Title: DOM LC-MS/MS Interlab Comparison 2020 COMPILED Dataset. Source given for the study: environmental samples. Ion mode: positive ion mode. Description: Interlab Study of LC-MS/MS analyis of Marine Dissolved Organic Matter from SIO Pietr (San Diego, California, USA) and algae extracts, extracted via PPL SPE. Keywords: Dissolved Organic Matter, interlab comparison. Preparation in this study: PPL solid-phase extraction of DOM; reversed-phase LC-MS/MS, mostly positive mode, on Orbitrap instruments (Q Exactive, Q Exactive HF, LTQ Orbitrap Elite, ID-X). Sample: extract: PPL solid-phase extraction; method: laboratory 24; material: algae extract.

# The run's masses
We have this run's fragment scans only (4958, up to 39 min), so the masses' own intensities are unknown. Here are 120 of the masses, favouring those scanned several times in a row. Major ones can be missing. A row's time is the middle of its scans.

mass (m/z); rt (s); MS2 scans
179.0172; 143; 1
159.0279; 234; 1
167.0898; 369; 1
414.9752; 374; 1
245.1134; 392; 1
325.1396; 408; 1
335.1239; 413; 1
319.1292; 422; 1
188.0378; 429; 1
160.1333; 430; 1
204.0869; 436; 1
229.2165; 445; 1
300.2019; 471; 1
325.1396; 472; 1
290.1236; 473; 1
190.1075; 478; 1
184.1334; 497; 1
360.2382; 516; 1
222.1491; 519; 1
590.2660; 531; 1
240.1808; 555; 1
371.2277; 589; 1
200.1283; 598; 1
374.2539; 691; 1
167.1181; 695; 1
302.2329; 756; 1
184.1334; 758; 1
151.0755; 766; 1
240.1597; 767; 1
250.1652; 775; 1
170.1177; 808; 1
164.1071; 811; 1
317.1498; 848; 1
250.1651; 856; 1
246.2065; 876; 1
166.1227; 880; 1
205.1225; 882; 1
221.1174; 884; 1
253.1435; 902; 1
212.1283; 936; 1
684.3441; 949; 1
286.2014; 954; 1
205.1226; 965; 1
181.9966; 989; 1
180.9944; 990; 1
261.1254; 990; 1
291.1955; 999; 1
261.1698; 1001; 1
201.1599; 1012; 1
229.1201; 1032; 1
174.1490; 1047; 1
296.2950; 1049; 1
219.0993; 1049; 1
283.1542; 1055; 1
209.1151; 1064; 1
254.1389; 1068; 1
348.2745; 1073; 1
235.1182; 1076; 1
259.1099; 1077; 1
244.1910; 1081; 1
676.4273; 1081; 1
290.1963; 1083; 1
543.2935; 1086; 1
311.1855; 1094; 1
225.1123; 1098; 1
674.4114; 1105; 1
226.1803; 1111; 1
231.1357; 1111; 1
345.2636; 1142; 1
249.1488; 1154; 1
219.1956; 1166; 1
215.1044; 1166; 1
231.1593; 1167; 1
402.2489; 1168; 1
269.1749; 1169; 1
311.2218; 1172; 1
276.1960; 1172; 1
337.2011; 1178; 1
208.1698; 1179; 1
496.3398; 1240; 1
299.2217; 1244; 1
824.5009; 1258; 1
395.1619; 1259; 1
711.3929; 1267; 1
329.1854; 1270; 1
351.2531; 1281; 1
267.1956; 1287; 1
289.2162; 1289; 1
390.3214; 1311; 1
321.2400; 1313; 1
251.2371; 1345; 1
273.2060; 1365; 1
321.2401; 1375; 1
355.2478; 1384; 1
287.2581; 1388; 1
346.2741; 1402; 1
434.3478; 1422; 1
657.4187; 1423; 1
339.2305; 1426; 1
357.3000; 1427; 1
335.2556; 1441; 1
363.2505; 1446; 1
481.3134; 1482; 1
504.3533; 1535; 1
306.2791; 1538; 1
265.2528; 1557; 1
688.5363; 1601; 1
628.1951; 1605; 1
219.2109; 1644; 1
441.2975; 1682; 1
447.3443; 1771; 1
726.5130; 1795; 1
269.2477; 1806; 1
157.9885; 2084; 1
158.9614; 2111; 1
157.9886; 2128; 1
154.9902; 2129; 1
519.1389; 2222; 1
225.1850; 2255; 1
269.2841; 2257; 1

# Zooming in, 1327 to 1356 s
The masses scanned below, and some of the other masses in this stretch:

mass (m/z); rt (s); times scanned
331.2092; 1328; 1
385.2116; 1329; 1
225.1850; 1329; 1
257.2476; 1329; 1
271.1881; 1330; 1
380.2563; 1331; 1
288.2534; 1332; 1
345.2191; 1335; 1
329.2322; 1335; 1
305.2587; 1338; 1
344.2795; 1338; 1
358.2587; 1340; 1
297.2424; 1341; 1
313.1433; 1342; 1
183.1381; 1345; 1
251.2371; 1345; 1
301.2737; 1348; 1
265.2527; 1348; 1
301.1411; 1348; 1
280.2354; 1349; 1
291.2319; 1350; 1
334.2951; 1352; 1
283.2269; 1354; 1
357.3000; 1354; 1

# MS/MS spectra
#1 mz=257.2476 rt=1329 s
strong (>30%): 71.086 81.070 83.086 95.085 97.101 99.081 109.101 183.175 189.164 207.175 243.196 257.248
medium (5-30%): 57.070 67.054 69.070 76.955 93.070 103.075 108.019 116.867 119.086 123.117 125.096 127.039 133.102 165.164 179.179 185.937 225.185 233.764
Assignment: Ion C16H33O2+, likely [M+H]+ of C16H32O2; structure open.
Peak formulas, by exact mass:
- 57.070 C4H9+
- 67.054 C5H7+
- 69.070 C5H9+
- 71.086 C5H11+
- 81.070 C6H9+
- 83.086 C6H11+
- 93.070 C7H9+
- 95.085 C7H11+
- 97.101 C7H13+
- 99.081 C6H11O+
- 103.075 C5H11O2+
- 109.101 C8H13+
- 123.117 C9H15+
- 125.096 C8H13O+
- 179.179 C13H23+
- 183.175 C12H23O+ loss of C4H10O
- 257.248 C16H33O2+ precursor

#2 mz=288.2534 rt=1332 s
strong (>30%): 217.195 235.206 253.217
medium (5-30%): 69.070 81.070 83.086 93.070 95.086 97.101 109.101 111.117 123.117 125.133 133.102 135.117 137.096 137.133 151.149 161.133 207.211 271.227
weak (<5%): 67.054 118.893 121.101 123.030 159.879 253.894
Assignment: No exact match. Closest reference: Nephrosteranic acid, CCCCCCCCCCCC1OC(=O)C(C)C1C(=O)O ([M+NH4]+ 316.2482), shifted by -27.9949 (-CO). Formula C16H30O3, [M+NH4]+. The link is tentative.
Peak formulas, by exact mass:
- 67.054 C5H7+
- 69.070 C5H9+
- 81.070 C6H9+
- 83.086 C6H11+
- 93.070 C7H9+
- 95.086 C7H11+
- 97.101 C7H13+
- 109.101 C8H13+
- 123.117 C9H15+
- 133.102 C10H13+
- 135.117 C10H15+
- 137.096 C9H13O+
- 137.133 C10H17+
- 207.211 C15H27+
- 217.195 C16H25+
- 235.206 C16H27O+ loss of 2 H2O + NH3
- 253.217 C16H29O2+ loss of H2O + NH3
- 271.227 C16H31O3+ loss of NH3

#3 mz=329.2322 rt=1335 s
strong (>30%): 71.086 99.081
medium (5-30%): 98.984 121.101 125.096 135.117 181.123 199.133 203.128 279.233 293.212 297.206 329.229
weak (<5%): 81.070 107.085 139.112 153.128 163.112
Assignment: Ion formula C18H33O5+; adduct and structure open.
Peak formulas, by exact mass:
- 71.086 C5H11+
- 81.070 C6H9+
- 99.081 C6H11O+
- 107.085 C8H11+
- 125.096 C8H13O+
- 135.117 C10H15+
- 139.112 C9H15O+
- 153.128 C10H17O+
- 163.112 C11H15O+
- 181.123 C11H17O2+
- 199.133 C11H19O3+
- 203.128 C10H19O4+
- 293.212 C18H29O3+ loss of 2 H2O
- 297.206 C17H29O4+ loss of CH4O
- 329.229 C18H33O5+ precursor

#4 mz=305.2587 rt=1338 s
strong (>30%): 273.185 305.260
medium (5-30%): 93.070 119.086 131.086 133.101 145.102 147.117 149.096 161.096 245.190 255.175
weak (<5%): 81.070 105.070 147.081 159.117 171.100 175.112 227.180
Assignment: Small ions: 149.096 C10H13O+, 147.117 C11H15+, 145.102 C11H13+, 133.101 C10H13+, 131.086 C10H11+, 119.086 C9H11+, 93.070 C7H9+.

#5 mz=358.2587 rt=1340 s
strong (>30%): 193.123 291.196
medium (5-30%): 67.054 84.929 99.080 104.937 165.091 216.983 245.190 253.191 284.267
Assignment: Tentative composition C19H36NO5+.
Peak formulas, by exact mass:
- 67.054 C5H7+
- 99.080 C6H11O+
- 165.091 C10H13O2+
- 193.123 C12H17O2+
- 245.190 C17H25O+
- 291.196 C18H27O3+

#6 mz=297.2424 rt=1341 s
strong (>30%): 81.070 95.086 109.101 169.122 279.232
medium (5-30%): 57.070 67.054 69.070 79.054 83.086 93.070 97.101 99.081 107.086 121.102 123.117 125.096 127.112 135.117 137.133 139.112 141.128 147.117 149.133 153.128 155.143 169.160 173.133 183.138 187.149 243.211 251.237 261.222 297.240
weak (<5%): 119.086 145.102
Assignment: Ion formula C18H33O3+; adduct and structure open.
Peak formulas, by exact mass:
- 57.070 C4H9+
- 67.054 C5H7+
- 69.070 C5H9+
- 79.054 C6H7+
- 81.070 C6H9+
- 83.086 C6H11+
- 93.070 C7H9+
- 95.086 C7H11+
- 97.101 C7H13+
- 99.081 C6H11O+
- 107.086 C8H11+
- 109.101 C8H13+
- 119.086 C9H11+
- 123.117 C9H15+
- 125.096 C8H13O+
- 127.112 C8H15O+
- 135.117 C10H15+
- 137.133 C10H17+
- 139.112 C9H15O+
- 141.128 C9H17O+
- 145.102 C11H13+
- 147.117 C11H15+
- 149.133 C11H17+
- 153.128 C10H17O+
- 155.143 C10H19O+
- 169.122 C10H17O2+
- 183.138 C11H19O2+
- 243.211 C18H27+ loss of 3 H2O
- 251.237 C17H31O+ loss of CH2O2
- 261.222 C18H29O+ loss of 2 H2O
- 279.232 C18H31O2+ loss of H2O
- 297.240 C18H33O3+ precursor

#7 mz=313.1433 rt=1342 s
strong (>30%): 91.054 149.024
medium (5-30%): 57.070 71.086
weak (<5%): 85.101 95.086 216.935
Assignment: Benzyl butyl phthalate, CCCCOC(=O)c1ccccc1C(=O)OCc1ccccc1 or a close isomer (C19H20O4, [M+H]+).
Peak formulas, by exact mass:
- 57.070 C4H9+
- 71.086 C5H11+
- 85.101 C6H13+
- 91.054 C7H7+
- 95.086 C7H11+
- 149.024 C8H5O3+

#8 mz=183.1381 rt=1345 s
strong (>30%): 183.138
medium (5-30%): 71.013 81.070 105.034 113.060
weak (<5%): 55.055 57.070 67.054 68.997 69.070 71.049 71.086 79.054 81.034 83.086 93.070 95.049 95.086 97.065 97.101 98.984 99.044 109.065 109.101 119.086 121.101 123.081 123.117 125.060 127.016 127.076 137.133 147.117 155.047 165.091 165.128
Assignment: Ion C11H19O2+, likely [M+H]+ of C11H18O2; structure open.
Candidates for C11H18O2 [M+H]+, with the chance of each:
- 2-hexyl-2,3-dihydropyran-4-one, CCCCCCC1CC(=O)C=CO1: 0.18
- 4-hexyl-3-hydroxycyclopent-2-en-1-one, CCCCCCC1CC(=O)C=C1O: 0.04
- 3-methyl-2-pentyl-2,3-dihydropyran-4-one, CCCCCC1OC=CC(=O)C1C: 0.04
- 2-methyl-2-pentyl-3H-pyran-4-one, CCCCCC1(C)CC(=O)C=CO1: 0.04
- something else: 0.70
Peak formulas, by exact mass:
- 55.055 C4H7+
- 57.070 C4H9+
- 67.054 C5H7+
- 68.997 C3HO2+
- 69.070 C5H9+
- 71.013 C3H3O2+
- 71.049 C4H7O+
- 71.086 C5H11+
- 79.054 C6H7+
- 81.034 C5H5O+
- 81.070 C6H9+
- 83.086 C6H11+
- 93.070 C7H9+ loss of C4H10O2
- 95.049 C6H7O+ loss of C5H12O
- 95.086 C7H11+ loss of C4H8O2
- 97.065 C6H9O+ loss of C5H10O
- 97.101 C7H13+ loss of C4H6O2
- 99.044 C5H7O2+ loss of C6H12
- 109.065 C7H9O+ loss of C4H10O
- 109.101 C8H13+ loss of C3H6O2
- 113.060 C6H9O2+ loss of C5H10
- 119.086 C9H11+
- 123.081 C8H11O+ loss of C3H8O
- 123.117 C9H15+ loss of C2H4O2
- 125.060 C7H9O2+ loss of C4H10
- 127.076 C7H11O2+ loss of C4H8
- 137.133 C10H17+ loss of CH2O2
- 147.117 C11H15+ loss of 2 H2O
- 165.128 C11H17O+ loss of H2O
- 183.138 C11H19O2+ precursor

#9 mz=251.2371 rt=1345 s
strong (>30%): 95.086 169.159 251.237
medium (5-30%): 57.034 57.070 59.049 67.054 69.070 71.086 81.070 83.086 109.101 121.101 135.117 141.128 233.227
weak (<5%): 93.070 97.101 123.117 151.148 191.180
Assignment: Ion formula C17H31O+; adduct and structure open. Likely class: Organooxygen compounds.
Peak formulas, by exact mass:
- 57.034 C3H5O+
- 57.070 C4H9+
- 59.049 C3H7O+
- 67.054 C5H7+
- 69.070 C5H9+
- 71.086 C5H11+
- 81.070 C6H9+
- 83.086 C6H11+
- 93.070 C7H9+
- 95.086 C7H11+
- 97.101 C7H13+
- 109.101 C8H13+
- 123.117 C9H15+
- 135.117 C10H15+
- 141.128 C9H17O+
- 151.148 C11H19+
- 169.159 C11H21O+ loss of C6H10
- 191.180 C14H23+ loss of C3H8O
- 233.227 C17H29+ loss of H2O
- 251.237 C17H31O+ precursor

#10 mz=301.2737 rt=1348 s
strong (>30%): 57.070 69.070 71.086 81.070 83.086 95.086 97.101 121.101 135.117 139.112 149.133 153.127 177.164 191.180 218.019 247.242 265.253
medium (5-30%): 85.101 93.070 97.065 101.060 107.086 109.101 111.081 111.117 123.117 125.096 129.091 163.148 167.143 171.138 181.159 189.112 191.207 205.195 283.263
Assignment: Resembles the [M+H]+ spectrum of 16-hydroxypalmitic acid (O=C(O)CCCCCCCCCCCCCCCO, m/z 273.2424); the precursor differs by +C2H4. Likely C18H36O3, observed as [M+H]+. Probably C2H4 more (chain two carbons longer, or two methyls); the site is not known. The link is tentative.
Peak formulas, by exact mass:
- 57.070 C4H9+
- 69.070 C5H9+
- 71.086 C5H11+
- 81.070 C6H9+
- 83.086 C6H11+
- 85.101 C6H13+
- 93.070 C7H9+
- 95.086 C7H11+
- 97.065 C6H9O+
- 97.101 C7H13+
- 101.060 C5H9O2+
- 107.086 C8H11+
- 109.101 C8H13+
- 111.081 C7H11O+
- 111.117 C8H15+
- 123.117 C9H15+
- 125.096 C8H13O+
- 129.091 C7H13O2+
- 135.117 C10H15+
- 139.112 C9H15O+
- 149.133 C11H17+
- 153.127 C10H17O+
- 163.148 C12H19+
- 171.138 C10H19O2+
- 205.195 C15H25+
- 247.242 C18H31+ loss of 3 H2O
- 265.253 C18H33O+ loss of 2 H2O
- 283.263 C18H35O2+ loss of H2O

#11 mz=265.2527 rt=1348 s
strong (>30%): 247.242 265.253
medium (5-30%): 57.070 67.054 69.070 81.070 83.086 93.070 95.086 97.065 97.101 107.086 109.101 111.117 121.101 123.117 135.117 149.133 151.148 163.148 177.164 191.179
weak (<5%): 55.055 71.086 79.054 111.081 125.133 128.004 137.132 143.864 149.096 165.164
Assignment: Elutes with scan 10, and together they fit one molecule, C18H36O3, as [M+H]+ there and [M+H-2H2O]+ here. That would make the ion C18H33O+.
Peak formulas, by exact mass:
- 55.055 C4H7+
- 57.070 C4H9+
- 67.054 C5H7+
- 69.070 C5H9+
- 71.086 C5H11+
- 79.054 C6H7+
- 81.070 C6H9+
- 83.086 C6H11+
- 93.070 C7H9+
- 95.086 C7H11+
- 97.065 C6H9O+
- 97.101 C7H13+
- 107.086 C8H11+
- 109.101 C8H13+
- 111.081 C7H11O+
- 111.117 C8H15+
- 123.117 C9H15+
- 125.133 C9H17+
- 135.117 C10H15+
- 137.132 C10H17+
- 149.133 C11H17+
- 151.148 C11H19+
- 163.148 C12H19+
- 165.164 C12H21+
- 177.164 C13H21+ loss of C5H12O
- 191.179 C14H23+ loss of C4H10O
- 247.242 C18H31+ loss of H2O
- 265.253 C18H33O+ precursor

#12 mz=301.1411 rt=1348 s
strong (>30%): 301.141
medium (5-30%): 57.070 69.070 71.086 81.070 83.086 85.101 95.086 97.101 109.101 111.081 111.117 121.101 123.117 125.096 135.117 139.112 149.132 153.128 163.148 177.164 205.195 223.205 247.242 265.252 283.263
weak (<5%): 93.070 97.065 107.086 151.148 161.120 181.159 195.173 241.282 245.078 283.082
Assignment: Ion formula C16H22NaO4+; adduct and structure open. This ion alone may not settle the call.
Peak formulas, by exact mass:
- 57.070 C4H9+
- 69.070 C5H9+
- 71.086 C5H11+
- 81.070 C6H9+
- 83.086 C6H11+
- 85.101 C6H13+
- 93.070 C7H9+
- 95.086 C7H11+
- 97.065 C6H9O+
- 97.101 C7H13+
- 107.086 C8H11+
- 109.101 C8H13+
- 111.081 C7H11O+
- 111.117 C8H15+
- 123.117 C9H15+
- 125.096 C8H13O+
- 135.117 C10H15+
- 139.112 C9H15O+
- 149.132 C11H17+
- 151.148 C11H19+
- 153.128 C10H17O+
- 163.148 C12H19+
- 177.164 C13H21+
- 181.159 C12H21O+
- 245.078 C12H14NaO4+ loss of C4H8
- 301.141 C16H22NaO4+ precursor

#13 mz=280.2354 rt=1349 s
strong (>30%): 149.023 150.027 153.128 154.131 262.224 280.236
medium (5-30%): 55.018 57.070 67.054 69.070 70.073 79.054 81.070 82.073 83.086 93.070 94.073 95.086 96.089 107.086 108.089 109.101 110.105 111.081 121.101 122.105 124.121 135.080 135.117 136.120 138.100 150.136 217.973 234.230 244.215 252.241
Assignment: Ion formula C18H31O2+; adduct and structure open. The selected precursor is its M+1 isotope peak.

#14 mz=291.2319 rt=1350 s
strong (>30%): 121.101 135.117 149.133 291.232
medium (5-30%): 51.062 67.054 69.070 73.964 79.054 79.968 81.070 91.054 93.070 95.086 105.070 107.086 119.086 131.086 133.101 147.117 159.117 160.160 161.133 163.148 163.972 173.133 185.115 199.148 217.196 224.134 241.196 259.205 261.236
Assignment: Ion formula C19H31O2+; adduct and structure open. Likely class: Fatty Acyls.
Peak formulas, by exact mass:
- 67.054 C5H7+
- 69.070 C5H9+
- 79.054 C6H7+
- 81.070 C6H9+
- 91.054 C7H7+
- 93.070 C7H9+
- 95.086 C7H11+
- 105.070 C8H9+
- 107.086 C8H11+
- 119.086 C9H11+
- 131.086 C10H11+
- 133.101 C10H13+
- 135.117 C10H15+
- 147.117 C11H15+
- 149.133 C11H17+
- 159.117 C12H15+
- 161.133 C12H17+
- 163.148 C12H19+
- 173.133 C13H17+
- 217.196 C16H25+ loss of C3H6O2
- 241.196 C18H25+
- 259.205 C18H27O+ loss of CH4O
- 291.232 C19H31O2+ precursor

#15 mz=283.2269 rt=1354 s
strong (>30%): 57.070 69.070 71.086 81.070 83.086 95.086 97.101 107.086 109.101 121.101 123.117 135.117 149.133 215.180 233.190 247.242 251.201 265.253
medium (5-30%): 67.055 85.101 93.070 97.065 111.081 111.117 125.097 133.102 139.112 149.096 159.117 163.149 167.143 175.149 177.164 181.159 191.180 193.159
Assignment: Ion formula C17H31O3+; adduct and structure open.
Peak formulas, by exact mass:
- 57.070 C4H9+
- 67.055 C5H7+
- 69.070 C5H9+
- 71.086 C5H11+
- 81.070 C6H9+
- 83.086 C6H11+
- 85.101 C6H13+
- 93.070 C7H9+
- 95.086 C7H11+
- 97.065 C6H9O+
- 97.101 C7H13+
- 107.086 C8H11+
- 109.101 C8H13+
- 111.081 C7H11O+
- 111.117 C8H15+
- 123.117 C9H15+
- 125.097 C8H13O+
- 133.102 C10H13+
- 135.117 C10H15+
- 139.112 C9H15O+
- 149.096 C10H13O+
- 149.133 C11H17+
- 163.149 C12H19+
- 167.143 C11H19O+
- 177.164 C13H21+
- 181.159 C12H21O+
- 191.180 C14H23+ loss of C3H8O3
- 193.159 C13H21O+ loss of C4H10O2
- 215.180 C16H23+
- 233.190 C16H25O+
- 251.201 C16H27O2+ loss of CH4O

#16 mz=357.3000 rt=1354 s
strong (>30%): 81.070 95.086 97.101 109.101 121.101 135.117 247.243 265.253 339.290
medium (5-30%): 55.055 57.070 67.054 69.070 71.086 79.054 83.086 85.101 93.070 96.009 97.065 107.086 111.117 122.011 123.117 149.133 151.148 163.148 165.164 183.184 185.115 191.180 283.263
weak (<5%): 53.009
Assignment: Lipid MG 18:1 (C21H40O4, [M+H]+), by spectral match.
Peak formulas, by exact mass:
- 55.055 C4H7+
- 57.070 C4H9+
- 67.054 C5H7+
- 69.070 C5H9+
- 71.086 C5H11+
- 79.054 C6H7+
- 81.070 C6H9+
- 83.086 C6H11+
- 85.101 C6H13+
- 93.070 C7H9+
- 95.086 C7H11+
- 97.065 C6H9O+
- 97.101 C7H13+
- 107.086 C8H11+
- 109.101 C8H13+
- 111.117 C8H15+
- 123.117 C9H15+
- 135.117 C10H15+
- 149.133 C11H17+
- 151.148 C11H19+
- 163.148 C12H19+
- 165.164 C12H21+
- 191.180 C14H23+
- 247.243 C18H31+
- 265.253 C18H33O+ loss of C3H8O3
- 283.263 C18H35O2+ loss of C3H6O2
- 339.290 C21H39O3+ loss of H2O

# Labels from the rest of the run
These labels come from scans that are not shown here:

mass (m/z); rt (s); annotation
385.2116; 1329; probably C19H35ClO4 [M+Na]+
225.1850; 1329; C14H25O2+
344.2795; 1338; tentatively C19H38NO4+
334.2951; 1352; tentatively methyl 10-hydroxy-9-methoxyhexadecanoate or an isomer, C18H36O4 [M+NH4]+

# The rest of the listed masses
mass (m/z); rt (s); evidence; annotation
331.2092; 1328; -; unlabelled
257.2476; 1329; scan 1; probably C16H32O2 [M+H]+
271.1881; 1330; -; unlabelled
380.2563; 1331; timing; probably [M+NH4]+ of the molecule that gives 385.2116 (C19H35ClO4)
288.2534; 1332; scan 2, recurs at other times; probably C16H30O3 [M+NH4]+ (perhaps background, or a peak's tail)
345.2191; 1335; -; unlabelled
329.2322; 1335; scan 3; C18H33O5+
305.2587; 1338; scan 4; unlabelled
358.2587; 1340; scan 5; tentatively C19H36NO5+
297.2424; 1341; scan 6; C18H33O3+
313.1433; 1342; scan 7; Benzyl butyl phthalate or an isomer, C19H20O4 [M+H]+, usually a lab contaminant
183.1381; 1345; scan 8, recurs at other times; probably C11H18O2 [M+H]+ (perhaps background, or a peak's tail)
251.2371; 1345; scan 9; C17H31O+
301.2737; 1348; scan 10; probably C18H36O3 [M+H]+
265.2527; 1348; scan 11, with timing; probably [M+H-2H2O]+ of the molecule that gives 301.2737 (C18H36O3)
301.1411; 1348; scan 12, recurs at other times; probably C16H22NaO4+ (perhaps background, or a peak's tail)
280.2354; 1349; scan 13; perhaps an isotope peak of C18H31O2+
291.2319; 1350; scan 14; C19H31O2+
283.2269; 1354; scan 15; C17H31O3+
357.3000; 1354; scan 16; putatively MG 18:1, C21H40O4 [M+H]+

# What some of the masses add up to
- At 1329 s, 2 masses probably come from one molecule, C19H35ClO4: 385.2116 [M+Na]+ and 380.2563 [M+NH4]+.
- At 1348 s, 2 masses probably come from one molecule, C18H36O3: 301.2737 [M+H]+ and 265.2527 [M+H-2H2O]+.